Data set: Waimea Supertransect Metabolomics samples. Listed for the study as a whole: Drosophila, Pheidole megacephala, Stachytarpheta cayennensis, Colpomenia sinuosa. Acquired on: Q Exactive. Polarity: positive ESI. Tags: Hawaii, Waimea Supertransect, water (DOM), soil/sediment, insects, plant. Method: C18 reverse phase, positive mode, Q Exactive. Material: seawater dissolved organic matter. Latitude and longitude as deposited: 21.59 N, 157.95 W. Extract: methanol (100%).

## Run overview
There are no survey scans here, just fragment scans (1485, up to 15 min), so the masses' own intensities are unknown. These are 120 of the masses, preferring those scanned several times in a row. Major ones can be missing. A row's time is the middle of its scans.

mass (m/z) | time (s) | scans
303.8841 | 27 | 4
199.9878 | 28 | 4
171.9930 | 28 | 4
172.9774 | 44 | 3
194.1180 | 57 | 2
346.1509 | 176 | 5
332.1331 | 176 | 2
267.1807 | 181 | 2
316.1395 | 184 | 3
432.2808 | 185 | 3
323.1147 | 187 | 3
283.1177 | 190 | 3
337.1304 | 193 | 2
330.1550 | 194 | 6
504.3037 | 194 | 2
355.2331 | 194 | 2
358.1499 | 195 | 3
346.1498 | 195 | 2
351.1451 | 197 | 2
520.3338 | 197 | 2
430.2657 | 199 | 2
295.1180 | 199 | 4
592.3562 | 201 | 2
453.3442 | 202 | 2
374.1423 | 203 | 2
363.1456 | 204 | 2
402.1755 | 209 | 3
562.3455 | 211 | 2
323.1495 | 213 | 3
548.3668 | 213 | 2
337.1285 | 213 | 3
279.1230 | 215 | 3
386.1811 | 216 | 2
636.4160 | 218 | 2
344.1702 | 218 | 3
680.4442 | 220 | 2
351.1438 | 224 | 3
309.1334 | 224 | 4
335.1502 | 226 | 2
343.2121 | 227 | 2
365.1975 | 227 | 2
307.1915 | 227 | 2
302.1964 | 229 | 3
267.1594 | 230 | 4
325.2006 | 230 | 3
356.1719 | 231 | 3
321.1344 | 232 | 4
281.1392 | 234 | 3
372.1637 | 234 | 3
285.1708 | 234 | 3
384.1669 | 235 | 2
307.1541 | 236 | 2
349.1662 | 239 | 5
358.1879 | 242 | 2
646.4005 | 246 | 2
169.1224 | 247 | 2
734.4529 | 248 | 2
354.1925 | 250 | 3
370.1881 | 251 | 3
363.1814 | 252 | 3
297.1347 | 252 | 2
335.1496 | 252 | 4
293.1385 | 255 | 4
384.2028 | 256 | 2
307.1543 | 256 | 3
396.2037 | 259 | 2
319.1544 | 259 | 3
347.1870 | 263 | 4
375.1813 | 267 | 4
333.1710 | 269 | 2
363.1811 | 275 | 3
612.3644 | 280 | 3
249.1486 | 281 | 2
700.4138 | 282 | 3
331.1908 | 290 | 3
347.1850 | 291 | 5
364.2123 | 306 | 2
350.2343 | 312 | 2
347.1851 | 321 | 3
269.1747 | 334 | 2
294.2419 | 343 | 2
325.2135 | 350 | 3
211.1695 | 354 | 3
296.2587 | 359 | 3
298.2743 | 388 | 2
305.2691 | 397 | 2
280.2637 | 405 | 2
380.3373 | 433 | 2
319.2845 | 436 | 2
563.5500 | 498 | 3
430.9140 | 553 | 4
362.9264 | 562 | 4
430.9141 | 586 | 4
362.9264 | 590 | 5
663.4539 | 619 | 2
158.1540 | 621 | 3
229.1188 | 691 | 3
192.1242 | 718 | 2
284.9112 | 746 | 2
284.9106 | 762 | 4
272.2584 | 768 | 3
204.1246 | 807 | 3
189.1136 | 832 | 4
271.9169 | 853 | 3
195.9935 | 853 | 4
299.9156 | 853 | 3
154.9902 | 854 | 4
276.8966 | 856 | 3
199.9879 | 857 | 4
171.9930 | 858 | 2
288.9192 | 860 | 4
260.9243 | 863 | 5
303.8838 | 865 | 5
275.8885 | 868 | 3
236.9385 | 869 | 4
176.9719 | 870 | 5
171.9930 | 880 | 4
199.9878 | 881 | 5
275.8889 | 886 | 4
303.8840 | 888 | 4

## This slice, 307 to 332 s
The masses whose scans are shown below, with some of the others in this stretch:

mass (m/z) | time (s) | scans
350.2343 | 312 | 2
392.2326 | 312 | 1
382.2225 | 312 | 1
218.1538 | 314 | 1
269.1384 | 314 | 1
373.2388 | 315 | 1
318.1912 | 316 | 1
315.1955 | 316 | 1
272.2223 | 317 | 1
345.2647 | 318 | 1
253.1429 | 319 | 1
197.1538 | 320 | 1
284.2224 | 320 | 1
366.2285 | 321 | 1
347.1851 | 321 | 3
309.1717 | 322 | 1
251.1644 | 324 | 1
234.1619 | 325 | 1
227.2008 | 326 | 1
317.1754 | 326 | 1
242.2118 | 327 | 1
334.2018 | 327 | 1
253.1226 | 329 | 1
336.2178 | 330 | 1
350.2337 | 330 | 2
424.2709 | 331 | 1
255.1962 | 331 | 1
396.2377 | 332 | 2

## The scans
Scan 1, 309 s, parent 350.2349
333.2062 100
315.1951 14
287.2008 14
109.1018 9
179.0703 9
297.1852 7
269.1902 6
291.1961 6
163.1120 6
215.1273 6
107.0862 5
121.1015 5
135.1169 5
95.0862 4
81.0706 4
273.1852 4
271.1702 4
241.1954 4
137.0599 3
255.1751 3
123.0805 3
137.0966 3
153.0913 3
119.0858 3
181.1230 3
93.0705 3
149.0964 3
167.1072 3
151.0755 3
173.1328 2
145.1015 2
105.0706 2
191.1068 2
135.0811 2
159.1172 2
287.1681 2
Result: Small ions: 121.1015 C9H13+, 109.1018 C8H13+, 107.0862 C8H11+.

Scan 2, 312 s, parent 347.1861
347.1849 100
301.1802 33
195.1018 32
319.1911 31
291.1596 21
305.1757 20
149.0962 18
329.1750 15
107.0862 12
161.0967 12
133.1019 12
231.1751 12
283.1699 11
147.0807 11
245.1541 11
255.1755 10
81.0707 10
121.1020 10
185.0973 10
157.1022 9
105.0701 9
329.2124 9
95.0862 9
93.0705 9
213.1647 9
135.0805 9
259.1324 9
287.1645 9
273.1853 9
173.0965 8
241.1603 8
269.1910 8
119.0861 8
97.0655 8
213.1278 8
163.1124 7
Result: Ion formula C20H27O5+; adduct and structure open. (p = 0.99).
Peak assignments: m/z 81.0707 C6H9+ | m/z 93.0705 C7H9+ | m/z 95.0862 C7H11+ | m/z 97.0655 C6H9O+ | m/z 105.0701 C8H9+ | m/z 107.0862 C8H11+ | m/z 119.0861 C9H11+ | m/z 121.1020 C9H13+ | m/z 133.1019 C10H13+ | m/z 135.0805 C9H11O+ | m/z 147.0807 C10H11O+ | m/z 149.0962 C10H13O+ (loss of C10H14O4) | m/z 157.1022 C12H13+ (loss of C8H14O5) | m/z 161.0967 C11H13O+ (loss of C9H14O4) | m/z 163.1124 C11H15O+ (loss of C9H12O4) | m/z 173.0965 C12H13O+ (loss of C8H14O4) | m/z 185.0973 C13H13O+ (loss of C7H14O4) | m/z 195.1018 C11H15O3+ (loss of C9H12O2) | m/z 213.1278 C15H17O+ (loss of C5H10O4) | m/z 213.1647 C16H21+ (loss of C4H6O5) | m/z 231.1751 C16H23O+ (loss of C4H4O4) | m/z 241.1603 C17H21O+ (loss of C3H6O4) | m/z 245.1541 C16H21O2+ (loss of C4H6O3) | m/z 255.1755 C18H23O+ (loss of C2H4O4) | m/z 269.1910 C19H25O+ (loss of CH2O4) | m/z 273.1853 C18H25O2+ (loss of C2H2O3) | m/z 283.1699 C19H23O2+ (loss of CH2O2 + H2O) | m/z 287.1645 C18H23O3+ (loss of C2H4O2) | m/z 291.1596 C17H23O4+ (loss of C3H4O) | m/z 301.1802 C19H25O3+ (loss of CH2O2) | m/z 305.1757 C18H25O4+ (loss of C2H2O) | m/z 319.1911 C19H27O4+ (loss of CO) | m/z 329.1750 C20H25O4+ (loss of H2O) | m/z 347.1849 C20H27O5+ (precursor)

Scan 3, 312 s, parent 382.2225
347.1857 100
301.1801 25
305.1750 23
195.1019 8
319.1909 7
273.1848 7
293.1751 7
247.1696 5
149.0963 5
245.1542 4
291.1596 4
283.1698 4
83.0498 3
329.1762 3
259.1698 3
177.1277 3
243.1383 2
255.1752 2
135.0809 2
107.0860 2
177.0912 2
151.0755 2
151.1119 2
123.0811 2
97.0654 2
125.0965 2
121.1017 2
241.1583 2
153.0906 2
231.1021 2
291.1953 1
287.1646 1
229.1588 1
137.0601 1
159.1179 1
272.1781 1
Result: Likely formula C20H28O6 ([M+NH4]+, ion C20H32NO6+). (p = 0.99).
Peak assignments: m/z 149.0963 C10H13O+ | m/z 195.1019 C11H15O3+ (loss of C9H17NO3) | m/z 245.1542 C16H21O2+ (loss of C4H11NO4) | m/z 247.1696 C16H23O2+ (loss of C4H9NO4) | m/z 293.1751 C17H25O4+ (loss of C3H7NO2) | m/z 301.1801 C19H25O3+ | m/z 305.1750 C18H25O4+ (loss of C2H7NO2) | m/z 319.1909 C19H27O4+ (loss of CH5NO2) | m/z 347.1857 C20H27O5+ (loss of H2O + NH3)

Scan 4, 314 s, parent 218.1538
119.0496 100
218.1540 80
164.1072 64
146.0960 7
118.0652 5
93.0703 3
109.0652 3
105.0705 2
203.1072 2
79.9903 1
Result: Likely formula C14H19NO ([M+H]+, ion C14H20NO+). (p = 0.98). Class: Benzene and substituted derivatives.
Peak assignments: m/z 118.0652 C8H8N+ (loss of C6H12O) | m/z 119.0496 C8H7O+ (loss of C6H13N) | m/z 164.1072 C10H14NO+ (loss of C4H6) | m/z 218.1540 C14H20NO+ (precursor)

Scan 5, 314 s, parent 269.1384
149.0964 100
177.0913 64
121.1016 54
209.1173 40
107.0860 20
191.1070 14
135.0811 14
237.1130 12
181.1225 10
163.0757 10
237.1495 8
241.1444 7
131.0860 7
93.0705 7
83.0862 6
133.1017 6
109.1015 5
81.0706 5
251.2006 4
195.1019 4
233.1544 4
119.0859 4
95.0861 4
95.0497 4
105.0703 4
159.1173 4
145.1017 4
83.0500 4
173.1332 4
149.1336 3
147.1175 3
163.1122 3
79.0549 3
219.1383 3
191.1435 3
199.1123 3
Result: Ion formula C14H21O5+; adduct and structure open. (p = 1.00).
Peak assignments: m/z 81.0706 C6H9+ (loss of C8H12O5) | m/z 83.0862 C6H11+ (loss of C8H10O5) | m/z 93.0705 C7H9+ (loss of C7H12O5) | m/z 107.0860 C8H11+ (loss of C6H10O5) | m/z 109.1015 C8H13+ (loss of C6H8O5) | m/z 121.1016 C9H13+ (loss of C5H8O5) | m/z 131.0860 C10H11+ (loss of C4H10O5) | m/z 133.1017 C10H13+ (loss of C4H8O5) | m/z 135.0811 C9H11O+ (loss of C5H10O4) | m/z 149.0964 C10H13O+ (loss of C4H8O4) | m/z 163.0757 C10H11O2+ (loss of C4H10O3) | m/z 177.0913 C11H13O2+ (loss of C3H8O3) | m/z 181.1225 C11H17O2+ (loss of C3H4O3) | m/z 191.1070 C12H15O2+ (loss of C2H6O3) | m/z 195.1019 C11H15O3+ (loss of C3H6O2) | m/z 209.1173 C12H17O3+ (loss of C2H4O2) | m/z 237.1130 C13H17O4+ (loss of CH4O) | m/z 241.1444 C13H21O4+ (loss of CO)

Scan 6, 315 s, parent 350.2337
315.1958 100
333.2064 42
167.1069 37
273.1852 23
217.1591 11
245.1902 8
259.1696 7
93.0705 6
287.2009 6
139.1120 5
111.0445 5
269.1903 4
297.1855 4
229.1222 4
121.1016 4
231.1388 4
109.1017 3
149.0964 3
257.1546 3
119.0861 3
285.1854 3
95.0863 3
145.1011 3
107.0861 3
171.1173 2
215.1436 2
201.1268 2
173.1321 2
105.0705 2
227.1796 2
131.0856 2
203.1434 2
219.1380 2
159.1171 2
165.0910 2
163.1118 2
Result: Likely formula C20H28O4 ([M+NH4]+, ion C20H32NO4+). (p = 0.99).
Peak assignments: m/z 93.0705 C7H9+ | m/z 111.0445 C6H7O2+ | m/z 139.1120 C9H15O+ | m/z 167.1069 C10H15O2+ (loss of C10H17NO2) | m/z 217.1591 C15H21O+ (loss of C5H11NO3) | m/z 245.1902 C17H25O+ (loss of C3H7NO3) | m/z 259.1696 C17H23O2+ (loss of C3H9NO2) | m/z 269.1903 C19H25O+ | m/z 273.1852 C18H25O2+ (loss of C2H7NO2) | m/z 287.2009 C19H27O2+ (loss of CH5NO2) | m/z 315.1958 C20H27O3+ (loss of H2O + NH3) | m/z 333.2064 C20H29O4+ (loss of NH3)

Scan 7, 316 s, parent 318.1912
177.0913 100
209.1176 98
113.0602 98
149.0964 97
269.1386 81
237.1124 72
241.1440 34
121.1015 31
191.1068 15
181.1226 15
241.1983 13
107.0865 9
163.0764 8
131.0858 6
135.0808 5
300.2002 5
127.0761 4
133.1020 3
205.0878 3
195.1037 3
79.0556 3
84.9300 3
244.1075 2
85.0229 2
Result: Likely formula C15H24O6 ([M+NH4]+, ion C15H28NO6+). (p = 0.99).
Peak assignments: m/z 107.0865 C8H11+ | m/z 113.0602 C6H9O2+ | m/z 121.1015 C9H13+ (loss of C6H15NO6) | m/z 131.0858 C10H11+ | m/z 135.0808 C9H11O+ | m/z 149.0964 C10H13O+ | m/z 163.0764 C10H11O2+ | m/z 181.1226 C11H17O2+ (loss of C4H11NO4) | m/z 191.1068 C12H15O2+ | m/z 209.1176 C12H17O3+ | m/z 237.1124 C13H17O4+ | m/z 241.1440 C13H21O4+ (loss of C2H7NO2) | m/z 269.1386 C14H21O5+

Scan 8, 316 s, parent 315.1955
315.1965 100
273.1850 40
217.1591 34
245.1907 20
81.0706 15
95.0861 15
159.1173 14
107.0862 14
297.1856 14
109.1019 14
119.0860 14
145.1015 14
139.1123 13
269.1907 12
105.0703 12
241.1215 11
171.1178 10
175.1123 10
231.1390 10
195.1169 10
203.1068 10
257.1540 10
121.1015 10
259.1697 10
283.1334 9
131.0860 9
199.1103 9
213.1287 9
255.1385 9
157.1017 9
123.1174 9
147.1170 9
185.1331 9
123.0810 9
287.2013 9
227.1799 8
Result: Ion formula C20H27O3+; adduct and structure open. (p = 0.99).
Peak assignments: m/z 81.0706 C6H9+ | m/z 95.0861 C7H11+ | m/z 105.0703 C8H9+ | m/z 107.0862 C8H11+ | m/z 109.1019 C8H13+ | m/z 119.0860 C9H11+ (loss of C11H16O3) | m/z 121.1015 C9H13+ (loss of C11H14O3) | m/z 123.0810 C8H11O+ (loss of C12H16O2) | m/z 123.1174 C9H15+ (loss of C11H12O3) | m/z 131.0860 C10H11+ (loss of C10H16O3) | m/z 139.1123 C9H15O+ (loss of C11H12O2) | m/z 145.1015 C11H13+ (loss of C9H14O3) | m/z 147.1170 C11H15+ (loss of C9H12O3) | m/z 157.1017 C12H13+ (loss of C8H14O3) | m/z 159.1173 C12H15+ (loss of C8H12O3) | m/z 171.1178 C13H15+ (loss of C7H12O3) | m/z 175.1123 C12H15O+ (loss of C8H12O2) | m/z 185.1331 C14H17+ (loss of C6H10O3) | m/z 195.1169 C15H15+ (loss of C5H12O3) | m/z 203.1068 C13H15O2+ (loss of C7H12O) | m/z 213.1287 C15H17O+ (loss of C5H10O2) | m/z 217.1591 C15H21O+ (loss of C5H6O2) | m/z 227.1799 C17H23+ (loss of C3H4O3) | m/z 231.1390 C15H19O2+ (loss of C5H8O) | m/z 245.1907 C17H25O+ (loss of C3H2O2) | m/z 255.1385 C17H19O2+ (loss of C3H8O) | m/z 257.1540 C17H21O2+ (loss of C3H6O) | m/z 259.1697 C17H23O2+ (loss of C3H4O) | m/z 269.1907 C19H25O+ (loss of CH2O2) | m/z 273.1850 C18H25O2+ (loss of C2H2O) | m/z 287.2013 C19H27O2+ (loss of CO) | m/z 297.1856 C20H25O2+ (loss of H2O) | m/z 315.1965 C20H27O3+ (precursor)

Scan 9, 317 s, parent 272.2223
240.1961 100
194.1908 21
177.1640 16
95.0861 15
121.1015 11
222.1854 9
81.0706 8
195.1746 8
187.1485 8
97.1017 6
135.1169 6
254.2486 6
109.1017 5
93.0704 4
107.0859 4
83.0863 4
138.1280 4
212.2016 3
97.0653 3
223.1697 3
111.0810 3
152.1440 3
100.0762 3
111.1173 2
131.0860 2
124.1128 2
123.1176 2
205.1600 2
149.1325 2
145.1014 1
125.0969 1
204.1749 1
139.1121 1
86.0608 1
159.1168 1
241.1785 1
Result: Likely formula C15H29NO3 ([M+H]+, ion C15H30NO3+). (p = 0.99).
Peak assignments: m/z 81.0706 C6H9+ (loss of C9H21NO3) | m/z 83.0863 C6H11+ (loss of C9H19NO3) | m/z 93.0704 C7H9+ | m/z 95.0861 C7H11+ (loss of C8H19NO3) | m/z 97.1017 C7H13+ (loss of C8H17NO3) | m/z 107.0859 C8H11+ | m/z 109.1017 C8H13+ (loss of C7H17NO3) | m/z 121.1015 C9H13+ | m/z 135.1169 C10H15+ | m/z 138.1280 C9H16N+ (loss of C6H14O3) | m/z 177.1640 C13H21+ | m/z 187.1485 C14H19+ | m/z 194.1908 C13H24N+ (loss of C2H6O3) | m/z 195.1746 C13H23O+ (loss of C2H7NO2) | m/z 222.1854 C14H24NO+ | m/z 240.1961 C14H26NO2+ (loss of CH4O)

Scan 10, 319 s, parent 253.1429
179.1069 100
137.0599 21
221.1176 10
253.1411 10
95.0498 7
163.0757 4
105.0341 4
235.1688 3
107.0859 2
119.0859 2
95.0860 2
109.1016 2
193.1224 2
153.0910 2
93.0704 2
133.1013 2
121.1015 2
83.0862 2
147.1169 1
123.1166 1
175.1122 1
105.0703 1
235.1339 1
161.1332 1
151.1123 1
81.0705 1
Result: Likely formula C14H20O4 ([M+H]+, ion C14H21O4+). (p = 0.89).
Peak assignments: m/z 95.0498 C6H7O+ (loss of C8H14O3) | m/z 137.0599 C8H9O2+ (loss of C6H12O2) | m/z 179.1069 C11H15O2+ (loss of C3H6O2) | m/z 221.1176 C13H17O3+ (loss of CH4O)

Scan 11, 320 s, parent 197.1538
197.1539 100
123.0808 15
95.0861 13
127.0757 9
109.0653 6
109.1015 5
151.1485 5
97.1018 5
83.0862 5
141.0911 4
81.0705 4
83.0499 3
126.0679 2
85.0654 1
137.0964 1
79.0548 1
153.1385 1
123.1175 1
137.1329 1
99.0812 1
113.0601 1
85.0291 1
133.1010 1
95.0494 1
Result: Likely formula C12H20O2 ([M+H]+, ion C12H21O2+). (p = 0.99).
Ranked candidates for C12H20O2 [M+H]+: 3,4,5-Trimethyl-5-pentyl-5H-furan-2-one, CCCCCC1(C)OC(=O)C(C)=C1C (0.09) | 2-hexyl-2,5-dimethylfuran-3-one, CCCCCCC1(C)OC(C)=CC1=O (0.04) | 4-hexyl-5,5-dimethylfuran-2-one, CCCCCCC1=CC(=O)OC1(C)C (0.03) | not listed (0.84)
Peak assignments: m/z 79.0548 C6H7+ (loss of C6H14O2) | m/z 81.0705 C6H9+ (loss of C6H12O2) | m/z 83.0499 C5H7O+ (loss of C7H14O) | m/z 83.0862 C6H11+ (loss of C6H10O2) | m/z 85.0654 C5H9O+ (loss of C7H12O) | m/z 95.0861 C7H11+ (loss of C5H10O2) | m/z 97.1018 C7H13+ (loss of C5H8O2) | m/z 99.0812 C6H11O+ (loss of C6H10O) | m/z 109.0653 C7H9O+ (loss of C5H12O) | m/z 109.1015 C8H13+ (loss of C4H8O2) | m/z 113.0601 C6H9O2+ (loss of C6H12) | m/z 123.0808 C8H11O+ (loss of C4H10O) | m/z 123.1175 C9H15+ (loss of C3H6O2) | m/z 127.0757 C7H11O2+ (loss of C5H10) | m/z 137.0964 C9H13O+ (loss of C3H8O) | m/z 137.1329 C10H17+ (loss of C2H4O2) | m/z 141.0911 C8H13O2+ (loss of C4H8) | m/z 151.1485 C11H19+ (loss of CH2O2) | m/z 197.1539 C12H21O2+ (precursor)

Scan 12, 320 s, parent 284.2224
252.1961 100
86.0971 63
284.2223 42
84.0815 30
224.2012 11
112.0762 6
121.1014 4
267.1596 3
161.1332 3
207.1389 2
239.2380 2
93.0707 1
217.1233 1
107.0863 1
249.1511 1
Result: Likely formula C16H29NO3 ([M+H]+, ion C16H30NO3+). (p = 0.94).
Ranked candidates for C16H29NO3 [M+H]+: O=C(O)CCCCCCCCCC(=O)N1CCCCC1 (in silico) (0.16) | not listed (0.84)
Peak assignments: m/z 84.0815 C5H10N+ | m/z 86.0971 C5H12N+ (loss of C11H18O3) | m/z 112.0762 C6H10NO+ (loss of C10H20O2) | m/z 224.2012 C14H26NO+ (loss of C2H4O2) | m/z 252.1961 C15H26NO2+ (loss of CH4O) | m/z 284.2223 C16H30NO3+ (precursor)

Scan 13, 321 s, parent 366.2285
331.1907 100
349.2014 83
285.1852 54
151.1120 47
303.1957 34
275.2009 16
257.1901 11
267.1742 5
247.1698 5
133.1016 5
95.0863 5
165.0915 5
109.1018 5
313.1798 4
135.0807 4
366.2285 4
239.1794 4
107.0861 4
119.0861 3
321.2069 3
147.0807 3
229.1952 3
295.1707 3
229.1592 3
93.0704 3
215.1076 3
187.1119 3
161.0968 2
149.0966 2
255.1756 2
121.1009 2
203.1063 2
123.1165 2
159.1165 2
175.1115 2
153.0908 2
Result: Likely formula C20H28O5 ([M+NH4]+, ion C20H32NO5+). (p = 0.97). Class: Prenol lipids.
Peak assignments: m/z 95.0863 C7H11+ | m/z 109.1018 C8H13+ | m/z 133.1016 C10H13+ | m/z 135.0807 C9H11O+ | m/z 151.1120 C10H15O+ | m/z 165.0915 C10H13O2+ | m/z 239.1794 C18H23+ | m/z 247.1698 C16H23O2+ (loss of C4H9NO3) | m/z 257.1901 C18H25O+ (loss of C2H7NO4) | m/z 275.2009 C18H27O2+ (loss of C2H5NO3) | m/z 285.1852 C19H25O2+ | m/z 303.1957 C19H27O3+ (loss of CH5NO2) | m/z 313.1798 C20H25O3+ (loss of 2 H2O + NH3) | m/z 331.1907 C20H27O4+ (loss of H2O + NH3) | m/z 349.2014 C20H29O5+ (loss of NH3) | m/z 366.2285 C20H32NO5+ (precursor)

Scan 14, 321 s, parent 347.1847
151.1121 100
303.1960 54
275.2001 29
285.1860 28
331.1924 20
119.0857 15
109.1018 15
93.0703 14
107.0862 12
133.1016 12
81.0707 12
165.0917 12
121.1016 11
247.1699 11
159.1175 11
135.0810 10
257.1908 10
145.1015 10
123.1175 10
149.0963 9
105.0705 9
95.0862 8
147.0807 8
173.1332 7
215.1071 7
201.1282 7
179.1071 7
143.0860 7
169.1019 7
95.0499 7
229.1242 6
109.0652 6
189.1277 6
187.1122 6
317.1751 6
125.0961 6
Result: Likely formula C20H26O5 ([M+H]+, ion C20H27O5+). (p = 0.80).
Peak assignments: m/z 81.0707 C6H9+ | m/z 93.0703 C7H9+ | m/z 95.0499 C6H7O+ | m/z 95.0862 C7H11+ | m/z 105.0705 C8H9+ | m/z 107.0862 C8H11+ | m/z 109.0652 C7H9O+ | m/z 109.1018 C8H13+ | m/z 119.0857 C9H11+ | m/z 121.1016 C9H13+ | m/z 123.1175 C9H15+ | m/z 125.0961 C8H13O+ | m/z 133.1016 C10H13+ | m/z 135.0810 C9H11O+ | m/z 143.0860 C11H11+ | m/z 145.1015 C11H13+ | m/z 147.0807 C10H11O+ | m/z 149.0963 C10H13O+ (loss of C10H14O4) | m/z 151.1121 C10H15O+ (loss of C10H12O4) | m/z 159.1175 C12H15+ (loss of C8H12O5) | m/z 165.0917 C10H13O2+ (loss of C10H14O3) | m/z 169.1019 C13H13+ (loss of C7H14O5) | m/z 173.1332 C13H17+ (loss of C7H10O5) | m/z 179.1071 C11H15O2+ (loss of C9H12O3) | m/z 187.1122 C13H15O+ (loss of C7H12O4) | m/z 189.1277 C13H17O+ (loss of C7H10O4) | m/z 201.1282 C14H17O+ (loss of C6H10O4) | m/z 215.1071 C14H15O2+ (loss of C6H12O3) | m/z 229.1242 C15H17O2+ (loss of C5H10O3) | m/z 247.1699 C16H23O2+ (loss of C4H4O3) | m/z 257.1908 C18H25O+ (loss of C2H2O4) | m/z 285.1860 C19H25O2+ (loss of CH2O3) | m/z 303.1960 C19H27O3+ (loss of CO2) | m/z 317.1751 C19H25O4+ (loss of CH2O)

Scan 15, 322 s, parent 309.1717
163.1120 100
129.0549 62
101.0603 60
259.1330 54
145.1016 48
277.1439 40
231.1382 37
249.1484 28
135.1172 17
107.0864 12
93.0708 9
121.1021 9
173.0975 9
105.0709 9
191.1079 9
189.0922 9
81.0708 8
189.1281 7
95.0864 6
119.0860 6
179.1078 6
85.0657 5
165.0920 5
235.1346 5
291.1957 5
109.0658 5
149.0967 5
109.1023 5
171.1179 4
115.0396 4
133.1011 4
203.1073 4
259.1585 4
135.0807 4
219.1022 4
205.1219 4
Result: Ion formula C17H25O5+; adduct and structure open. (p = 1.00).
Peak assignments: m/z 81.0708 C6H9+ | m/z 85.0657 C5H9O+ | m/z 93.0708 C7H9+ | m/z 95.0864 C7H11+ | m/z 101.0603 C5H9O2+ | m/z 105.0709 C8H9+ | m/z 107.0864 C8H11+ | m/z 109.0658 C7H9O+ | m/z 109.1023 C8H13+ | m/z 115.0396 C5H7O3+ (loss of C12H18O2) | m/z 119.0860 C9H11+ (loss of C8H14O5) | m/z 121.1021 C9H13+ (loss of C8H12O5) | m/z 129.0549 C6H9O3+ (loss of C11H16O2) | m/z 133.1011 C10H13+ (loss of C7H12O5) | m/z 135.0807 C9H11O+ (loss of C8H14O4) | m/z 135.1172 C10H15+ (loss of C7H10O5) | m/z 145.1016 C11H13+ (loss of C6H12O5) | m/z 149.0967 C10H13O+ (loss of C7H12O4) | m/z 163.1120 C11H15O+ (loss of C6H10O4) | m/z 165.0920 C10H13O2+ (loss of C7H12O3) | m/z 171.1179 C13H15+ (loss of C4H10O5) | m/z 173.0975 C12H13O+ (loss of C5H12O4) | m/z 179.1078 C11H15O2+ (loss of C6H10O3) | m/z 189.0922 C12H13O2+ (loss of C5H12O3) | m/z 189.1281 C13H17O+ (loss of C4H8O4) | m/z 191.1079 C12H15O2+ (loss of C5H10O3) | m/z 203.1073 C13H15O2+ (loss of C4H10O3) | m/z 231.1382 C15H19O2+ (loss of C2H6O3) | m/z 235.1346 C14H19O3+ (loss of C3H6O2) | m/z 259.1330 C16H19O3+ | m/z 277.1439 C16H21O4+ (loss of CH4O)

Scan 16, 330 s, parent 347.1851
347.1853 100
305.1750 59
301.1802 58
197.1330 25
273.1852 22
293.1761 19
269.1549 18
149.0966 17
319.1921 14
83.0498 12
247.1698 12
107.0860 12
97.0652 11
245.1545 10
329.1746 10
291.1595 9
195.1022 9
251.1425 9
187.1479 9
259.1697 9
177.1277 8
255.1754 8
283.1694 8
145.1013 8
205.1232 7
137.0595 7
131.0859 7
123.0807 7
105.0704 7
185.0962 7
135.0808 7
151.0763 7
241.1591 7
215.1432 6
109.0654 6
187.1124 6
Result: Ion formula C20H27O5+; adduct and structure open. (p = 0.99).
Peak assignments: m/z 83.0498 C5H7O+ | m/z 97.0652 C6H9O+ | m/z 105.0704 C8H9+ | m/z 107.0860 C8H11+ | m/z 109.0654 C7H9O+ | m/z 123.0807 C8H11O+ | m/z 131.0859 C10H11+ | m/z 135.0808 C9H11O+ | m/z 137.0595 C8H9O2+ | m/z 145.1013 C11H13+ | m/z 149.0966 C10H13O+ (loss of C10H14O4) | m/z 151.0763 C9H11O2+ (loss of C11H16O3) | m/z 177.1277 C12H17O+ (loss of C8H10O4) | m/z 185.0962 C13H13O+ (loss of C7H14O4) | m/z 187.1124 C13H15O+ (loss of C7H12O4) | m/z 195.1022 C11H15O3+ (loss of C9H12O2) | m/z 197.1330 C15H17+ (loss of C5H10O5) | m/z 205.1232 C13H17O2+ (loss of C7H10O3) | m/z 215.1432 C15H19O+ (loss of C5H8O4) | m/z 241.1591 C17H21O+ (loss of C3H6O4) | m/z 245.1545 C16H21O2+ (loss of C4H6O3) | m/z 247.1698 C16H23O2+ (loss of C4H4O3) | m/z 255.1754 C18H23O+ (loss of C2H4O4) | m/z 259.1697 C17H23O2+ (loss of C3H4O3) | m/z 269.1549 C18H21O2+ (loss of C2H6O3) | m/z 273.1852 C18H25O2+ (loss of C2H2O3) | m/z 283.1694 C19H23O2+ (loss of CH2O2 + H2O) | m/z 291.1595 C17H23O4+ (loss of C3H4O) | m/z 293.1761 C17H25O4+ (loss of C3H2O) | m/z 301.1802 C19H25O3+ (loss of CH2O2) | m/z 305.1750 C18H25O4+ (loss of C2H2O) | m/z 319.1921 C19H27O4+ (loss of CO) | m/z 347.1853 C20H27O5+ (precursor)

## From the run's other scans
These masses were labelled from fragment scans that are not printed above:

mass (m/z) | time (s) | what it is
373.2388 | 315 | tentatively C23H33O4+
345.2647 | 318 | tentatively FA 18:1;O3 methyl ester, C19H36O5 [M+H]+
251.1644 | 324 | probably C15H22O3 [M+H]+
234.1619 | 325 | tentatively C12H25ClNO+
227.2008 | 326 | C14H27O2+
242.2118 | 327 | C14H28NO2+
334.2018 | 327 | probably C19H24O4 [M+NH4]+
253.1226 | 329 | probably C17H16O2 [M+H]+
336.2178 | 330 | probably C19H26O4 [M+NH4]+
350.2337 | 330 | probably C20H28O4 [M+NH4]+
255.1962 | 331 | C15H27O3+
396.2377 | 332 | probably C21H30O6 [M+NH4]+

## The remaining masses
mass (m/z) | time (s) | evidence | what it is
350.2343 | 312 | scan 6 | probably C20H28O4 [M+NH4]+
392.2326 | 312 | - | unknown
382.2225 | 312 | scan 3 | probably C20H28O6 [M+NH4]+
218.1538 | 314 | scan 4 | probably C14H19NO [M+H]+
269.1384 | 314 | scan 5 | C14H21O5+
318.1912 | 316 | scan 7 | probably C15H24O6 [M+NH4]+
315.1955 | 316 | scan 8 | C20H27O3+
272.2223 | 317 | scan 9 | probably C15H29NO3 [M+H]+
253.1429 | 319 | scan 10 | probably C14H20O4 [M+H]+
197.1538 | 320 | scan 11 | probably C12H20O2 [M+H]+
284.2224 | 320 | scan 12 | probably C16H29NO3 [M+H]+
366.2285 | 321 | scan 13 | probably C20H28O5 [M+NH4]+
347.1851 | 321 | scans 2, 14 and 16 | probably C20H26O5 [M+H]+
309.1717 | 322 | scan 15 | C17H25O5+
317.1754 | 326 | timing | probably [M+H]+ of the molecule that gives 334.2018 (C19H24O4)
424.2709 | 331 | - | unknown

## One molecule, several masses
- At 327 s, 2 masses probably come from one molecule, C19H24O4: 334.2018 [M+NH4]+ and 317.1754 [M+H]+.